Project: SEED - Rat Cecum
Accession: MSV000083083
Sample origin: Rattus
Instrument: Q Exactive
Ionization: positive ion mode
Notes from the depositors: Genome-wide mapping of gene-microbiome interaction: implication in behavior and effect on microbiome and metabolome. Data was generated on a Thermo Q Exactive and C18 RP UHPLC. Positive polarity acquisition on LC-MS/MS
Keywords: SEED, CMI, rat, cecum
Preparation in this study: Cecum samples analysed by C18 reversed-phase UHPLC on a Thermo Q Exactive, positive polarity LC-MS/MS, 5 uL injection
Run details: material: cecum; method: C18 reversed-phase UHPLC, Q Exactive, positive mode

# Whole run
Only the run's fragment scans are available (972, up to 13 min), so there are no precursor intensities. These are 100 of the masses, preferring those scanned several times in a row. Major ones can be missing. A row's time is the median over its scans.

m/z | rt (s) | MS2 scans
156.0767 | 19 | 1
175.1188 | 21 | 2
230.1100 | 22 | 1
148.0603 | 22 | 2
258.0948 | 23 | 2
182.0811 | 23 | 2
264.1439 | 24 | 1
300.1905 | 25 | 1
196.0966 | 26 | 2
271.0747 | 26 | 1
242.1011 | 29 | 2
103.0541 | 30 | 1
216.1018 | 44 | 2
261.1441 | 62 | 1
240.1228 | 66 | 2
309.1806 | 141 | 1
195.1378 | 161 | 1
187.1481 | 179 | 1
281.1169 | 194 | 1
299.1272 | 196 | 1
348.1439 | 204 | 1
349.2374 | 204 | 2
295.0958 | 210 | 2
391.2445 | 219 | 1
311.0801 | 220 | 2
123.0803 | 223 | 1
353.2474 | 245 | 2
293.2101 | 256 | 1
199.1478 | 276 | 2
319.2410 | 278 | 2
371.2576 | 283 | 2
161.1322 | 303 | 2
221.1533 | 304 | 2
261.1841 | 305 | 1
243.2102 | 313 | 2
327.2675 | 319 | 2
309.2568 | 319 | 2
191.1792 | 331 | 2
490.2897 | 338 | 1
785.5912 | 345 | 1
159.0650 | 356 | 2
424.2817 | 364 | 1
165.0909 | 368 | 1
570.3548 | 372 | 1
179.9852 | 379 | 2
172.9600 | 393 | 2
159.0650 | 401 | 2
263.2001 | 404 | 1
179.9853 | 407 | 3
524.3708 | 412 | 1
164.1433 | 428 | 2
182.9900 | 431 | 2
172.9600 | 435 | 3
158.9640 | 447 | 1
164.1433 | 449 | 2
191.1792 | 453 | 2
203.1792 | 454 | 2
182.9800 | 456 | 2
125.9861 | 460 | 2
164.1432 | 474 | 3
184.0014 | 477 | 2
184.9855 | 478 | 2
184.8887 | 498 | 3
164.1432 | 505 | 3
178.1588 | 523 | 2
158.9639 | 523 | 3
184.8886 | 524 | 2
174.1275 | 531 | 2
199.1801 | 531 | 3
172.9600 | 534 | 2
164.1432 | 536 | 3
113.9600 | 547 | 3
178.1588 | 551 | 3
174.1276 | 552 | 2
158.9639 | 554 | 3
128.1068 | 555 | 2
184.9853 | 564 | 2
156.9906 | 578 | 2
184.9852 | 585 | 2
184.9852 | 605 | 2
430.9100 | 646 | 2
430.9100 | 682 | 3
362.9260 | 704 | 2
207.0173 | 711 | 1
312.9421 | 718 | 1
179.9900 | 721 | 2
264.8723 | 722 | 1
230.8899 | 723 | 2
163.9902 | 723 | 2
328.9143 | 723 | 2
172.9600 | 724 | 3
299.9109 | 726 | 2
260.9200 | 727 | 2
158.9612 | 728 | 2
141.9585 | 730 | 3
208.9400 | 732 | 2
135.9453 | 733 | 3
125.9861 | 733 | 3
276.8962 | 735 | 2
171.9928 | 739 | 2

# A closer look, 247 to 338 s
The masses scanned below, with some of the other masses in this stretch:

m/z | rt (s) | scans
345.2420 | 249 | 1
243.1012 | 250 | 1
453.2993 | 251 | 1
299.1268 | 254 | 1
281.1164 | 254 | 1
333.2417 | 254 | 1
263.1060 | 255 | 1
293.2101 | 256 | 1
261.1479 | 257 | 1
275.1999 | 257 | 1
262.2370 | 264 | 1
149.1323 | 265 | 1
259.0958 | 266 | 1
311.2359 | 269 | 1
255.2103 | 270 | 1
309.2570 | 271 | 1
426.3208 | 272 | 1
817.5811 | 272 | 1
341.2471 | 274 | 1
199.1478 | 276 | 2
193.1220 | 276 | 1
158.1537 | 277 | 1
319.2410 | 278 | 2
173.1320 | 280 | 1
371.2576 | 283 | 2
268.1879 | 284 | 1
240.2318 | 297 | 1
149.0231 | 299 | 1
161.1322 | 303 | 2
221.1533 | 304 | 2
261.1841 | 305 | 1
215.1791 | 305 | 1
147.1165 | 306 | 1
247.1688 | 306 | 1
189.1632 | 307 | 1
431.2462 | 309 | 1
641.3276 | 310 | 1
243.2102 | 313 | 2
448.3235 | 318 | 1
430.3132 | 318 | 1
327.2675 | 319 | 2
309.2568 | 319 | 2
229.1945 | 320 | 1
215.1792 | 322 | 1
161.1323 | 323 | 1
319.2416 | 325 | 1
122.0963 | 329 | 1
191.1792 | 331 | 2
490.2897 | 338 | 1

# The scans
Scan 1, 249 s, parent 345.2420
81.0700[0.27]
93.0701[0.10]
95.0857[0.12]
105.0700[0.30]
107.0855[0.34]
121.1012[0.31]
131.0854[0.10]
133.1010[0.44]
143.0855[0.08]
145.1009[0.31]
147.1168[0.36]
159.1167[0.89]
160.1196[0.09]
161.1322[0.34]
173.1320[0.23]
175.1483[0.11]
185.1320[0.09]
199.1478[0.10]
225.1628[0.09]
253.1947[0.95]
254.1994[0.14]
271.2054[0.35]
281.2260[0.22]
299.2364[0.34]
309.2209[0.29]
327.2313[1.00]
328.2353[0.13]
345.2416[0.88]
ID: Ion formula C22H33O3+; adduct and structure open.
Assigned peaks:
- 345.2416 C22H33O3+ precursor
- 327.2313 C22H31O2+ loss of H2O
- 309.2209 C22H29O+ loss of 2 H2O
- 299.2364 C21H31O+ loss of CH2O2
- 281.2260 C21H29+ loss of CH2O2 + H2O
- 271.2054 C19H27O+ loss of C3H6O2
- 253.1947 C19H25+ loss of C3H8O3
- 225.1628 C17H21+ loss of C5H12O3
- 199.1478 C15H19+ loss of C7H14O3
- 185.1320 C14H17+ loss of C8H16O3
- 175.1483 C13H19+ loss of C9H14O3
- 173.1320 C13H17+ loss of C9H16O3
- 161.1322 C12H17+ loss of C10H16O3
- 159.1167 C12H15+ loss of C10H18O3
- 147.1168 C11H15+ loss of C11H18O3
- 145.1009 C11H13+
- 143.0855 C11H11+
- 133.1010 C10H13+
- 131.0854 C10H11+
- 121.1012 C9H13+
- 107.0855 C8H11+
- 105.0700 C8H9+
- 95.0857 C7H11+
- 93.0701 C7H9+
- 81.0700 C6H9+
Candidates, with the chance of each:
- Dinorhyocholic acid, CC(C(=O)O)C1CCC2C3C(O)C(O)C4CC(O)CCC4(C)C3CCC12C as [M+H-2H2O]+, p=0.17
- CC1C(=O)OC2CC3C4CCC5CC6OC6CC5(C)C4CCC3(C)C21 as [M+H]+, p=0.09
- CC1C(=O)OC2CC3C4CCC5CC(O)C(O)CC5(C)C4CCC3(C)C21 as [M+H-H2O]+, p=0.07
- CC(C(=O)O)C1CCC2C3CC(=O)C45CC4CCC5(C)C3CCC12C as [M+H]+, p=0.04
- CC1C(=O)OC2CC3C4CCC5CC(=O)CCC5(C)C4CCC3(C)C21 as [M+H]+, p=0.04
- other, p=0.59

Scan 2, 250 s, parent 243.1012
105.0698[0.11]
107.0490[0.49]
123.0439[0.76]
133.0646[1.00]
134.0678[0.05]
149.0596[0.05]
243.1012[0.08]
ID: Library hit: Equol; C15H14O3; [M+H]+; Oc1ccc(C2COc3cc(O)ccc3C2)cc1.
Assigned peaks:
- 243.1012 C15H15O3+ precursor
- 149.0596 C9H9O2+ (piece *C1COc2cc(O)ccc2C1)
- 133.0646 C9H9O+ loss of C6H6O2
- 123.0439 C7H7O2+ loss of C8H8O
- 107.0490 C7H7O+ hydroxybenzyl
- 105.0698 C8H9+ loss of C7H6O3

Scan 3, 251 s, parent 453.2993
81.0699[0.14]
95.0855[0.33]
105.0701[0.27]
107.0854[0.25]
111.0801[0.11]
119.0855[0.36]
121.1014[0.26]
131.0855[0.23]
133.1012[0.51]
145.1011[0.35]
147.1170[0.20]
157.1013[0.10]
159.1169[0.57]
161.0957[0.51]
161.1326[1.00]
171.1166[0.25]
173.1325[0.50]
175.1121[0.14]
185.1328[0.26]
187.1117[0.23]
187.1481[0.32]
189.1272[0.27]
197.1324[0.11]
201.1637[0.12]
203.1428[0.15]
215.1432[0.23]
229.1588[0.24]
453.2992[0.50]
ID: Ion formula C29H41O4+; adduct and structure open.
Assigned peaks:
- 453.2992 C29H41O4+ precursor
- 229.1588 C16H21O+
- 215.1432 C15H19O+
- 203.1428 C14H19O+
- 201.1637 C15H21+
- 197.1324 C15H17+
- 189.1272 C13H17O+
- 187.1481 C14H19+
- 187.1117 C13H15O+
- 185.1328 C14H17+
- 175.1121 C12H15O+
- 173.1325 C13H17+
- 171.1166 C13H15+
- 161.1326 C12H17+
- 161.0957 C11H13O+
- 159.1169 C12H15+
- 157.1013 C12H13+
- 147.1170 C11H15+
- 145.1011 C11H13+
- 133.1012 C10H13+
- 131.0855 C10H11+
- 121.1014 C9H13+
- 119.0855 C9H11+
- 111.0801 C7H11O+
- 107.0854 C8H11+
- 105.0701 C8H9+
- 95.0855 C7H11+
- 81.0699 C6H9+

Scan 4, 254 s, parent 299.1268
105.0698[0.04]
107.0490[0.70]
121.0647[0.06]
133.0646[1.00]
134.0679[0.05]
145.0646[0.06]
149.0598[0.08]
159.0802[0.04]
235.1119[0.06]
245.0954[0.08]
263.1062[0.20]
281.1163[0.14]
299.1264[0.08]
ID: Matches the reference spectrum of Enterolactone. Formula C18H18O4, ion [M+H]+, structure O=C1OCC(Cc2cccc(O)c2)C1Cc1cccc(O)c1.
Assigned peaks:
- 299.1264 C18H19O4+ precursor
- 281.1163 C18H17O3+ loss of H2O
- 263.1062 C18H15O2+ loss of 2 H2O
- 245.0954 C18H13O+ loss of 3 H2O
- 235.1119 C17H15O+ loss of CH2O2 + H2O
- 159.0802 C11H11O+ loss of C7H8O3
- 149.0598 C9H9O2+ loss of C9H10O2
- 145.0646 C10H9O+ loss of C8H10O3
- 133.0646 C9H9O+ loss of C9H10O3
- 121.0647 C8H9O+ loss of C10H10O3
- 107.0490 C7H7O+ (piece *Cc1cccc(O)c1)
- 105.0698 C8H9+ loss of C10H10O4

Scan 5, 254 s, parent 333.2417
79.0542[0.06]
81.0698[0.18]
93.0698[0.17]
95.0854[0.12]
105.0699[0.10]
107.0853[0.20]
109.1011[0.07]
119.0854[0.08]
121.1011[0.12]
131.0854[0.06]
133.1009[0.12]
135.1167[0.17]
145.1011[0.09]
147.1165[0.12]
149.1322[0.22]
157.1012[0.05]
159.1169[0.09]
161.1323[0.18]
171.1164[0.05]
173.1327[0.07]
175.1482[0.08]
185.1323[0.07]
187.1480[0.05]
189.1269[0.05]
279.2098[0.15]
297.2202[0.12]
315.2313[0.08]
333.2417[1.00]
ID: C21H33O3+; most likely C21H32O3 as [M+H]+. No structure assigned.
Assigned peaks:
- 333.2417 C21H33O3+ precursor
- 315.2313 C21H31O2+ loss of H2O
- 297.2202 C21H29O+ loss of 2 H2O
- 279.2098 C21H27+ loss of 3 H2O
- 189.1269 C13H17O+ loss of C8H16O2
- 187.1480 C14H19+ loss of C7H14O3
- 185.1323 C14H17+ loss of C7H16O3
- 175.1482 C13H19+ loss of C8H14O3
- 173.1327 C13H17+ loss of C8H16O3
- 171.1164 C13H15+ loss of C8H18O3
- 161.1323 C12H17+ loss of C9H16O3
- 159.1169 C12H15+ loss of C9H18O3
- 157.1012 C12H13+ loss of C9H20O3
- 149.1322 C11H17+ loss of C10H16O3
- 147.1165 C11H15+ loss of C10H18O3
- 145.1011 C11H13+ loss of C10H20O3
- 135.1167 C10H15+ loss of C11H18O3
- 133.1009 C10H13+
- 131.0854 C10H11+
- 121.1011 C9H13+
- 119.0854 C9H11+
- 109.1011 C8H13+
- 107.0853 C8H11+
- 105.0699 C8H9+
- 95.0854 C7H11+
- 93.0698 C7H9+
- 81.0698 C6H9+
- 79.0542 C6H7+
Candidates for C21H32O3 [M+H]+, with the chance of each:
- CC12CCC3C(CCC4CC(O)CCC43C)C1CC=C2C(=O)CO (in silico), p=0.10
- Alfaxalone, CC(=O)C1CCC2C3CCC4CC(O)CCC4(C)C3C(=O)CC12C, p=0.07
- CC(=O)C1=CC(O)C2C3CCC4CC(O)CCC4(C)C3CCC12C, p=0.06
- CC(=O)C1CC2C3CCC4CC(O)CCC4(C)C3CCC2(C)C1=O, p=0.04
- CC(=O)C12OC1CC1C3CCC4CC(O)CCC4(C)C3CCC12C, p=0.03
- other, p=0.70

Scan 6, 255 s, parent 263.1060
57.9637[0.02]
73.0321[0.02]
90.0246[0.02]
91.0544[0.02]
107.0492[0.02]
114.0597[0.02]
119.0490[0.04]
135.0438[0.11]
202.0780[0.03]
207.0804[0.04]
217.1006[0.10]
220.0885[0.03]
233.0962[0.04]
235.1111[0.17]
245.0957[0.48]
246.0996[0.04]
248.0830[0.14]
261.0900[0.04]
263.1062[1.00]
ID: Appears at about the same time as scan 4, and together they fit one molecule, C18H18O4, as [M+H]+ there and [M+H-2H2O]+ here. So this ion is probably C18H15O2+.
Assigned peaks:
- 263.1062 C18H15O2+ precursor
- 248.0830 C17H12O2+•
- 245.0957 C18H13O+ loss of H2O
- 235.1111 C17H15O+ loss of CO
- 233.0962 C17H13O+ loss of CH2O
- 217.1006 C17H13+ loss of CH2O2
- 207.0804 C15H11O+ loss of C3H4O
- 135.0438 C8H7O2+ loss of C10H8
- 119.0490 C8H7O+ loss of C10H8O
- 107.0492 C7H7O+ loss of C11H8O
- 91.0544 C7H7+ loss of C11H8O2

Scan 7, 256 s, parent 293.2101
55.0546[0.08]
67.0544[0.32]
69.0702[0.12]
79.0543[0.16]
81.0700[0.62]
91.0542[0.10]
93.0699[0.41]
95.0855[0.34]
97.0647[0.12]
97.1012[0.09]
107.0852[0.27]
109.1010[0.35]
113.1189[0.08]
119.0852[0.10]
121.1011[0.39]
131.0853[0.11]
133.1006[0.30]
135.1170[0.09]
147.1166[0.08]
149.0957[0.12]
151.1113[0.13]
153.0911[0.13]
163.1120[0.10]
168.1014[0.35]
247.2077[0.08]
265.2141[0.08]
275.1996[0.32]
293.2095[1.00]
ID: Ion formula C18H29O3+; adduct and structure open. Class: Fatty Acyls.
Assigned peaks:
- 293.2095 C18H29O3+ precursor
- 275.1996 C18H27O2+ loss of H2O
- 163.1120 C11H15O+ loss of C7H14O2
- 153.0911 C9H13O2+ loss of C9H16O
- 151.1113 C10H15O+ loss of C8H14O2
- 149.0957 C10H13O+ loss of C8H16O2
- 147.1166 C11H15+ loss of C7H14O3
- 135.1170 C10H15+ loss of C8H14O3
- 133.1006 C10H13+ loss of C8H16O3
- 131.0853 C10H11+ loss of C8H18O3
- 121.1011 C9H13+ loss of C9H16O3
- 119.0852 C9H11+ loss of C9H18O3
- 109.1010 C8H13+ loss of C10H16O3
- 107.0852 C8H11+ loss of C10H18O3
- 97.1012 C7H13+ loss of C11H16O3
- 97.0647 C6H9O+ loss of C12H20O2
- 95.0855 C7H11+ loss of C11H18O3
- 93.0699 C7H9+
- 91.0542 C7H7+
- 81.0700 C6H9+
- 79.0543 C6H7+
- 69.0702 C5H9+
- 67.0544 C5H7+
- 55.0546 C4H7+

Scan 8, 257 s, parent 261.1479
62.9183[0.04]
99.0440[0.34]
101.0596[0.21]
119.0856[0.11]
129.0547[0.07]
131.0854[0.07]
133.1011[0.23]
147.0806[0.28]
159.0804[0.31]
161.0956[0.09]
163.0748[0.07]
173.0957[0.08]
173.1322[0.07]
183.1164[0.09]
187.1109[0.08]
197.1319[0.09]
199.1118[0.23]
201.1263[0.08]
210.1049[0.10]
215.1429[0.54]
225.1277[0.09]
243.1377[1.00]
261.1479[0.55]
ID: Ion formula C16H21O3+; adduct and structure open.
Assigned peaks:
- 261.1479 C16H21O3+ precursor
- 243.1377 C16H19O2+ loss of H2O
- 225.1277 C16H17O+ loss of 2 H2O
- 215.1429 C15H19O+ loss of CH2O2
- 201.1263 C14H17O+ loss of C2H4O2
- 199.1118 C14H15O+ loss of C2H6O2
- 197.1319 C15H17+ loss of CH2O2 + H2O
- 187.1109 C13H15O+ loss of C3H6O2
- 183.1164 C14H15+ loss of C2H6O3
- 173.1322 C13H17+ loss of C3H4O3
- 173.0957 C12H13O+ loss of C4H8O2
- 163.0748 C10H11O2+ loss of C6H10O
- 161.0956 C11H13O+ loss of C5H8O2
- 159.0804 C11H11O+ loss of C5H10O2
- 147.0806 C10H11O+ loss of C6H10O2
- 133.1011 C10H13+ loss of C6H8O3
- 131.0854 C10H11+ loss of C6H10O3
- 129.0547 C6H9O3+ loss of C10H12
- 119.0856 C9H11+ loss of C7H10O3
- 101.0596 C5H9O2+ loss of C11H12O
- 99.0440 C5H7O2+ loss of C11H14O

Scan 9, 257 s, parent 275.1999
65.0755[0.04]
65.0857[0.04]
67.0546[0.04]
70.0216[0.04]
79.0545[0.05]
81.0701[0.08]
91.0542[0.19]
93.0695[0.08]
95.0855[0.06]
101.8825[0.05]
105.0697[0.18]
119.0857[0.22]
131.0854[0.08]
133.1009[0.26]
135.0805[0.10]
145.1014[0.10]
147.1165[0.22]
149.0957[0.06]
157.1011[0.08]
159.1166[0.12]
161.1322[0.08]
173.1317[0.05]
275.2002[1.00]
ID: Ion formula C18H27O2+; adduct and structure open. Class: Fatty Acyls.
Assigned peaks:
- 275.2002 C18H27O2+ precursor
- 173.1317 C13H17+ loss of C5H10O2
- 161.1322 C12H17+ loss of C6H10O2
- 159.1166 C12H15+ loss of C6H12O2
- 157.1011 C12H13+ loss of C6H14O2
- 149.0957 C10H13O+ loss of C8H14O
- 147.1165 C11H15+ loss of C7H12O2
- 145.1014 C11H13+ loss of C7H14O2
- 135.0805 C9H11O+ loss of C9H16O
- 133.1009 C10H13+ loss of C8H14O2
- 131.0854 C10H11+ loss of C8H16O2
- 119.0857 C9H11+ loss of C9H16O2
- 105.0697 C8H9+ loss of C10H18O2
- 95.0855 C7H11+ loss of C11H16O2
- 93.0695 C7H9+ loss of C11H18O2
- 91.0542 C7H7+ loss of C11H20O2
- 81.0701 C6H9+ loss of C12H18O2
- 79.0545 C6H7+ loss of C12H20O2
- 67.0546 C5H7+

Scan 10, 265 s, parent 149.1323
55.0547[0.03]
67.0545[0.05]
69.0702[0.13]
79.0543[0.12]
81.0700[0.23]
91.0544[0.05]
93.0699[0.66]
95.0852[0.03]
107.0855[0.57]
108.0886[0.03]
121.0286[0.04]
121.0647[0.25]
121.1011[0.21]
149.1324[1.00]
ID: Ion formula C11H17+; adduct and structure open.
Assigned peaks:
- 149.1324 C11H17+ precursor
- 121.1011 C9H13+ loss of C2H4
- 107.0855 C8H11+ loss of C3H6
- 95.0852 C7H11+ loss of C4H6
- 93.0699 C7H9+ loss of C4H8
- 91.0544 C7H7+ loss of C4H10
- 81.0700 C6H9+ loss of C5H8
- 79.0543 C6H7+ loss of C5H10
- 69.0702 C5H9+ loss of C6H8
- 67.0545 C5H7+ loss of C6H10
- 55.0547 C4H7+ loss of C7H10

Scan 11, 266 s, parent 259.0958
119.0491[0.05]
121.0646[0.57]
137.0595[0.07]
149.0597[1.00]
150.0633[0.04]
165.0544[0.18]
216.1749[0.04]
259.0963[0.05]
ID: Best structure, with high confidence: O-Desmethylangolensin, CC(C(=O)c1ccc(O)cc1O)c1ccc(O)cc1 (C15H14O4, [M+H]+).
Assigned peaks:
- 259.0963 C15H15O4+ precursor
- 165.0544 C9H9O3+ (piece *C(C)C(=O)c1ccc(O)cc1O)
- 149.0597 C9H9O2+ (piece *C(=O)C(C)c1ccc(O)cc1)
- 137.0595 C8H9O2+ loss of C7H6O2
- 121.0646 C8H9O+ (piece *C(C)c1ccc(O)cc1)
- 119.0491 C8H7O+ loss of C7H8O3
Candidates for C15H14O4 [M+H]+, with the chance of each:
- O-Desmethylangolensin, CC(C(=O)c1ccc(O)cc1O)c1ccc(O)cc1, p=0.97
- other, p=0.03

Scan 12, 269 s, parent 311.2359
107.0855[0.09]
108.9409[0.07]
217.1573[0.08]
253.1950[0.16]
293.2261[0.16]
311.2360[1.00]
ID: Ion formula C22H31O+; adduct and structure open.
Assigned peaks:
- 311.2360 C22H31O+ precursor
- 293.2261 C22H29+ loss of H2O
- 253.1950 C19H25+ loss of C3H6O
- 107.0855 C8H11+
Candidates, with the chance of each:
- CC1=CC(C2CCC(CC(C)C3=CC=CCC3)C(=O)C2)=CCC1 as [M+H]+, p=0.12
- CC12CCC(O)CC1CCC1C2CCC23CC=CC(=O)C2CCC13 as [M+H-H2O]+, p=0.06
- CC12CCC(O)CC1CCC1C2CCC23C(=O)C=CCC2CCC13 as [M+H-H2O]+, p=0.05
- other, p=0.77

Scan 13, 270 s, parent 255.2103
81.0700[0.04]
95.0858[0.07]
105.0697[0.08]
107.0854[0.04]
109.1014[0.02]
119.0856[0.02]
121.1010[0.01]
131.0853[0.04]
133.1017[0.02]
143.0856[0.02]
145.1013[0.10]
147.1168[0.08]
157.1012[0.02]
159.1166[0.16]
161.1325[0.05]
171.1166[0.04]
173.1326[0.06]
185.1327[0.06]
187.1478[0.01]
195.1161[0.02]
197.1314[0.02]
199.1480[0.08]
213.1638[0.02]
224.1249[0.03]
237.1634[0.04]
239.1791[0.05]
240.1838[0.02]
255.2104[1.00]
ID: Ion formula C19H27+; adduct and structure open.
Assigned peaks:
- 255.2104 C19H27+ precursor
- 239.1791 C18H23+ loss of CH4
- 213.1638 C16H21+ loss of C3H6
- 199.1480 C15H19+ loss of C4H8
- 197.1314 C15H17+ loss of C4H10
- 187.1478 C14H19+ loss of C5H8
- 185.1327 C14H17+ loss of C5H10
- 173.1326 C13H17+ loss of C6H10
- 171.1166 C13H15+ loss of C6H12
- 161.1325 C12H17+ loss of C7H10
- 159.1166 C12H15+ loss of C7H12
- 157.1012 C12H13+ loss of C7H14
- 147.1168 C11H15+ loss of C8H12
- 145.1013 C11H13+ loss of C8H14
- 143.0856 C11H11+ loss of C8H16
- 133.1017 C10H13+ loss of C9H14
- 131.0853 C10H11+ loss of C9H16
- 121.1010 C9H13+ loss of C10H14
- 119.0856 C9H11+ loss of C10H16
- 109.1014 C8H13+ loss of C11H14
- 107.0854 C8H11+ loss of C11H16
- 105.0697 C8H9+ loss of C11H18
- 95.0858 C7H11+ loss of C12H16
- 81.0700 C6H9+ loss of C13H18
Candidates, with the chance of each:
- Androsterone, CC12CCC3C(CCC4CC(O)CCC43C)C1CCC2=O as [M+H-2H2O]+, p=0.17
- CC12CCCC1C1=CC=C3C=CCCC3(C)C1CC2 as [M+H]+, p=0.16
- other, p=0.67

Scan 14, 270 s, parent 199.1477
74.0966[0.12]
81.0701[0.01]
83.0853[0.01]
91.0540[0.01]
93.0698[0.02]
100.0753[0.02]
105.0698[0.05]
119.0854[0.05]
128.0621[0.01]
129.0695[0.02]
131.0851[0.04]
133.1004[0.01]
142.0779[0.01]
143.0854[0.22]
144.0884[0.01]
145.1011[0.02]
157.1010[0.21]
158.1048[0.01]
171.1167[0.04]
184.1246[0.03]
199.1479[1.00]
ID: Ion formula C15H19+; adduct and structure open.
Assigned peaks:
- 199.1479 C15H19+ precursor
- 184.1246 C14H16+•
- 171.1167 C13H15+ loss of C2H4
- 157.1010 C12H13+ loss of C3H6
- 145.1011 C11H13+ loss of C4H6
- 143.0854 C11H11+ loss of C4H8
- 133.1004 C10H13+ loss of C5H6
- 131.0851 C10H11+ loss of C5H8
- 129.0695 C10H9+ loss of C5H10
- 119.0854 C9H11+ loss of C6H8
- 105.0698 C8H9+ loss of C7H10
- 93.0698 C7H9+ loss of C8H10
- 91.0540 C7H7+ loss of C8H12
- 83.0853 C6H11+ loss of C9H8
- 81.0701 C6H9+ loss of C9H10

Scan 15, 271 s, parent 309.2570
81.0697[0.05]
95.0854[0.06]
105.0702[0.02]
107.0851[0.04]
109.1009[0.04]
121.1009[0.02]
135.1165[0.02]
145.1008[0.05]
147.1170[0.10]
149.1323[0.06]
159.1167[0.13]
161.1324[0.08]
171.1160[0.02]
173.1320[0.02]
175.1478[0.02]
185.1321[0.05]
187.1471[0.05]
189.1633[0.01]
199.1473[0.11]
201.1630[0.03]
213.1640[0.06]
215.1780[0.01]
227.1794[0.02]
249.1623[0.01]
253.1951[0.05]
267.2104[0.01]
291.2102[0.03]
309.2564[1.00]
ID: Ion formula C23H33+; adduct and structure open. Another ion of the same compound would help confirm this.
Assigned peaks:
- 309.2564 C23H33+ precursor
- 267.2104 C20H27+ loss of C3H6
- 253.1951 C19H25+ loss of C4H8
- 227.1794 C17H23+ loss of C6H10
- 213.1640 C16H21+ loss of C7H12
- 201.1630 C15H21+ loss of C8H12
- 199.1473 C15H19+ loss of C8H14
- 189.1633 C14H21+ loss of C9H12
- 187.1471 C14H19+ loss of C9H14
- 185.1321 C14H17+ loss of C9H16
- 175.1478 C13H19+ loss of C10H14
- 173.1320 C13H17+ loss of C10H16
- 171.1160 C13H15+ loss of C10H18
- 161.1324 C12H17+ loss of C11H16
- 159.1167 C12H15+ loss of C11H18
- 149.1323 C11H17+ loss of C12H16
- 147.1170 C11H15+ loss of C12H18
- 145.1008 C11H13+ loss of C12H20
- 135.1165 C10H15+ loss of C13H18
- 121.1009 C9H13+ loss of C14H20
- 109.1009 C8H13+
- 107.0851 C8H11+
- 105.0702 C8H9+
- 95.0854 C7H11+
- 81.0697 C6H9+

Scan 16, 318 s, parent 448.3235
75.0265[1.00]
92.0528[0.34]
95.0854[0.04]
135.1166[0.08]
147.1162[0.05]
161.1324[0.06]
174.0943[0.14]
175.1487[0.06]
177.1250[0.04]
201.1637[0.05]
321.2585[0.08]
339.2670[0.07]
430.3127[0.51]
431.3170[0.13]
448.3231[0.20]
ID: Best ion formula, uncertain: C27H46NO2S+.
Assigned peaks:
- 448.3231 C27H46NO2S+ precursor
- 430.3127 C27H44NOS+ loss of H2O
- 339.2670 C24H35O+
- 321.2585 C24H33+
- 201.1637 C15H21+
- 175.1487 C13H19+
- 174.0943 C8H16NOS+
- 161.1324 C12H17+
- 147.1162 C11H15+
- 135.1166 C10H15+
- 95.0854 C7H11+
- 92.0528 C3H10NS+
- 75.0265 C3H7S+

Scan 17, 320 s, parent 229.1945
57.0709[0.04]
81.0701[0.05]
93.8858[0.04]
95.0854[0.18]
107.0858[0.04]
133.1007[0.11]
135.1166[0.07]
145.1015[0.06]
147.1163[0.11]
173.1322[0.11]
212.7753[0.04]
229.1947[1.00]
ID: Ion formula C17H25+; adduct and structure open.
Assigned peaks:
- 229.1947 C17H25+ precursor
- 173.1322 C13H17+ loss of C4H8
- 147.1163 C11H15+ loss of C6H10
- 145.1015 C11H13+ loss of C6H12
- 135.1166 C10H15+ loss of C7H10
- 133.1007 C10H13+ loss of C7H12
- 107.0858 C8H11+ loss of C9H14
- 95.0854 C7H11+ loss of C10H14
- 81.0701 C6H9+ loss of C11H16

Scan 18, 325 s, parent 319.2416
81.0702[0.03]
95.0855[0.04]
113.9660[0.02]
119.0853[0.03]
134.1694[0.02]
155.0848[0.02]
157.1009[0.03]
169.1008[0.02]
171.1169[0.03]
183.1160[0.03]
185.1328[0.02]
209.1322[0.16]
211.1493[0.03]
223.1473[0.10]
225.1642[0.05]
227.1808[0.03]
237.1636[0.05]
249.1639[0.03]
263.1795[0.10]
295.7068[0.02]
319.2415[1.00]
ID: Ion formula C24H31+; adduct and structure open.
Assigned peaks:
- 319.2415 C24H31+ precursor
- 263.1795 C20H23+ loss of C4H8
- 249.1639 C19H21+ loss of C5H10
- 237.1636 C18H21+ loss of C6H10
- 225.1642 C17H21+ loss of C7H10
- 223.1473 C17H19+ loss of C7H12
- 209.1322 C16H17+ loss of C8H14
- 185.1328 C14H17+ loss of C10H14
- 183.1160 C14H15+ loss of C10H16
- 171.1169 C13H15+ loss of C11H16
- 169.1008 C13H13+ loss of C11H18
- 157.1009 C12H13+ loss of C12H18
- 155.0848 C12H11+ loss of C12H20
- 119.0853 C9H11+
- 95.0855 C7H11+
- 81.0702 C6H9+

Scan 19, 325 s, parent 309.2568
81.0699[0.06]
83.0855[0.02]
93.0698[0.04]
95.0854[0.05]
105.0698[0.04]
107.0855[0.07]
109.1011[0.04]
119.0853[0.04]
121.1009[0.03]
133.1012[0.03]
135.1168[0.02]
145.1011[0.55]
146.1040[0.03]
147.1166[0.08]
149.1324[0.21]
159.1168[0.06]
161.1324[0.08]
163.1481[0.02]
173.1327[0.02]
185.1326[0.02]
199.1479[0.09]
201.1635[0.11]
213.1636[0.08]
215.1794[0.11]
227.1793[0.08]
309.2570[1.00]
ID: Ion formula C23H33+; adduct and structure open. May be an in-source fragment.
Assigned peaks:
- 309.2570 C23H33+ precursor
- 227.1793 C17H23+ loss of C6H10
- 215.1794 C16H23+ loss of C7H10
- 213.1636 C16H21+ loss of C7H12
- 201.1635 C15H21+ loss of C8H12
- 199.1479 C15H19+ loss of C8H14
- 185.1326 C14H17+ loss of C9H16
- 173.1327 C13H17+ loss of C10H16
- 163.1481 C12H19+ loss of C11H14
- 161.1324 C12H17+ loss of C11H16
- 159.1168 C12H15+ loss of C11H18
- 149.1324 C11H17+ loss of C12H16
- 147.1166 C11H15+ loss of C12H18
- 145.1011 C11H13+ loss of C12H20
- 135.1168 C10H15+ loss of C13H18
- 133.1012 C10H13+ loss of C13H20
- 121.1009 C9H13+ loss of C14H20
- 119.0853 C9H11+ loss of C14H22
- 109.1011 C8H13+
- 107.0855 C8H11+
- 105.0698 C8H9+
- 95.0854 C7H11+
- 93.0698 C7H9+
- 83.0855 C6H11+
- 81.0699 C6H9+

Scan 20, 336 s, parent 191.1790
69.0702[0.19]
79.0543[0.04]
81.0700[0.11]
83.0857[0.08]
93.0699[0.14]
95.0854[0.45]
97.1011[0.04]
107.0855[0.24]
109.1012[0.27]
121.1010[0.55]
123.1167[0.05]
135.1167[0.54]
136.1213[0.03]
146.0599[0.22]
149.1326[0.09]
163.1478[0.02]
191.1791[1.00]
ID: Ion formula C14H23+; adduct and structure open.
Assigned peaks:
- 191.1791 C14H23+ precursor
- 163.1478 C12H19+ loss of C2H4
- 149.1326 C11H17+ loss of C3H6
- 135.1167 C10H15+ loss of C4H8
- 123.1167 C9H15+ loss of C5H8
- 121.1010 C9H13+ loss of C5H10
- 109.1012 C8H13+ loss of C6H10
- 107.0855 C8H11+ loss of C6H12
- 97.1011 C7H13+ loss of C7H10
- 95.0854 C7H11+ loss of C7H12
- 93.0699 C7H9+ loss of C7H14
- 83.0857 C6H11+ loss of C8H12
- 81.0700 C6H9+ loss of C8H14
- 79.0543 C6H7+ loss of C8H16
- 69.0702 C5H9+ loss of C9H14

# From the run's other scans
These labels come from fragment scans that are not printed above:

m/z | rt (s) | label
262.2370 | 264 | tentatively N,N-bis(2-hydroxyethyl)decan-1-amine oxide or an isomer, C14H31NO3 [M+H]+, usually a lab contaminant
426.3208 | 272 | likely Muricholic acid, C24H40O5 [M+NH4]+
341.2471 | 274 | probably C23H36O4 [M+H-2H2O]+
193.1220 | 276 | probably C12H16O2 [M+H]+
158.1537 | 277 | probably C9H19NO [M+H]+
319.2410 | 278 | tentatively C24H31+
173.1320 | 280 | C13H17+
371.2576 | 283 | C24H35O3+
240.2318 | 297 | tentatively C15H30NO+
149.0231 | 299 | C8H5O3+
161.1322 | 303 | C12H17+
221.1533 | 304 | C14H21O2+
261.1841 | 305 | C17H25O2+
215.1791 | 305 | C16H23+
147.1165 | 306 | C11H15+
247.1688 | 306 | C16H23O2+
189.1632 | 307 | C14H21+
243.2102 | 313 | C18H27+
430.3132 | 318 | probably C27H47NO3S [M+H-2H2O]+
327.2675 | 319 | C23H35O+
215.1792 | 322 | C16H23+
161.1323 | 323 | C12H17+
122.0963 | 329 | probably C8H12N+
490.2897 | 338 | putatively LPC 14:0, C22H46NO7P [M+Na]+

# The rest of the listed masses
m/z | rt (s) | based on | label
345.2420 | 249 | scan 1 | C22H33O3+
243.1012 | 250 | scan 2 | putatively Equol, C15H14O3 [M+H]+
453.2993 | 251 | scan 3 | C29H41O4+
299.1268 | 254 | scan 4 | putatively Enterolactone, C18H18O4 [M+H]+
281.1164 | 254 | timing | probably [M+H-H2O]+ of the molecule that gives 299.1268 (putatively Enterolactone)
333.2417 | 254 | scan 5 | probably C21H32O3 [M+H]+
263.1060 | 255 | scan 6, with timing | probably [M+H-2H2O]+ of the molecule that gives 299.1268 (putatively Enterolactone)
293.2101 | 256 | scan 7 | C18H29O3+
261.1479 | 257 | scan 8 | C16H21O3+
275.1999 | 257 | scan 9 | C18H27O2+
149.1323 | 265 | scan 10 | C11H17+
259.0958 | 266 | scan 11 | O-Desmethylangolensin, C15H14O4 [M+H]+
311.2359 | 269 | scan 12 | C22H31O+
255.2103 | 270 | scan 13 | C19H27+
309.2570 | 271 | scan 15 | probably C23H33+
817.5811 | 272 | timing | probably [2M+H]+ of the molecule that gives 426.3208 (likely Muricholic acid)
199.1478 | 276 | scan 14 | C15H19+
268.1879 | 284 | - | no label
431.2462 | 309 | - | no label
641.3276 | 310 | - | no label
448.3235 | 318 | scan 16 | tentatively C27H46NO2S+
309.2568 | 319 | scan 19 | probably C23H33+
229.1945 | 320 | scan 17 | C17H25+
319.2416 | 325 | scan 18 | C24H31+
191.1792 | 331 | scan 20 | C14H23+

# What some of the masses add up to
- At 254 s, 3 masses probably come from one molecule, putatively Enterolactone (C18H18O4): 299.1268 [M+H]+, 281.1164 [M+H-H2O]+ and 263.1060 [M+H-2H2O]+.
- At 272 s, 2 masses probably come from one molecule, likely Muricholic acid (C24H40O5): 426.3208 [M+NH4]+ and 817.5811 [2M+H]+.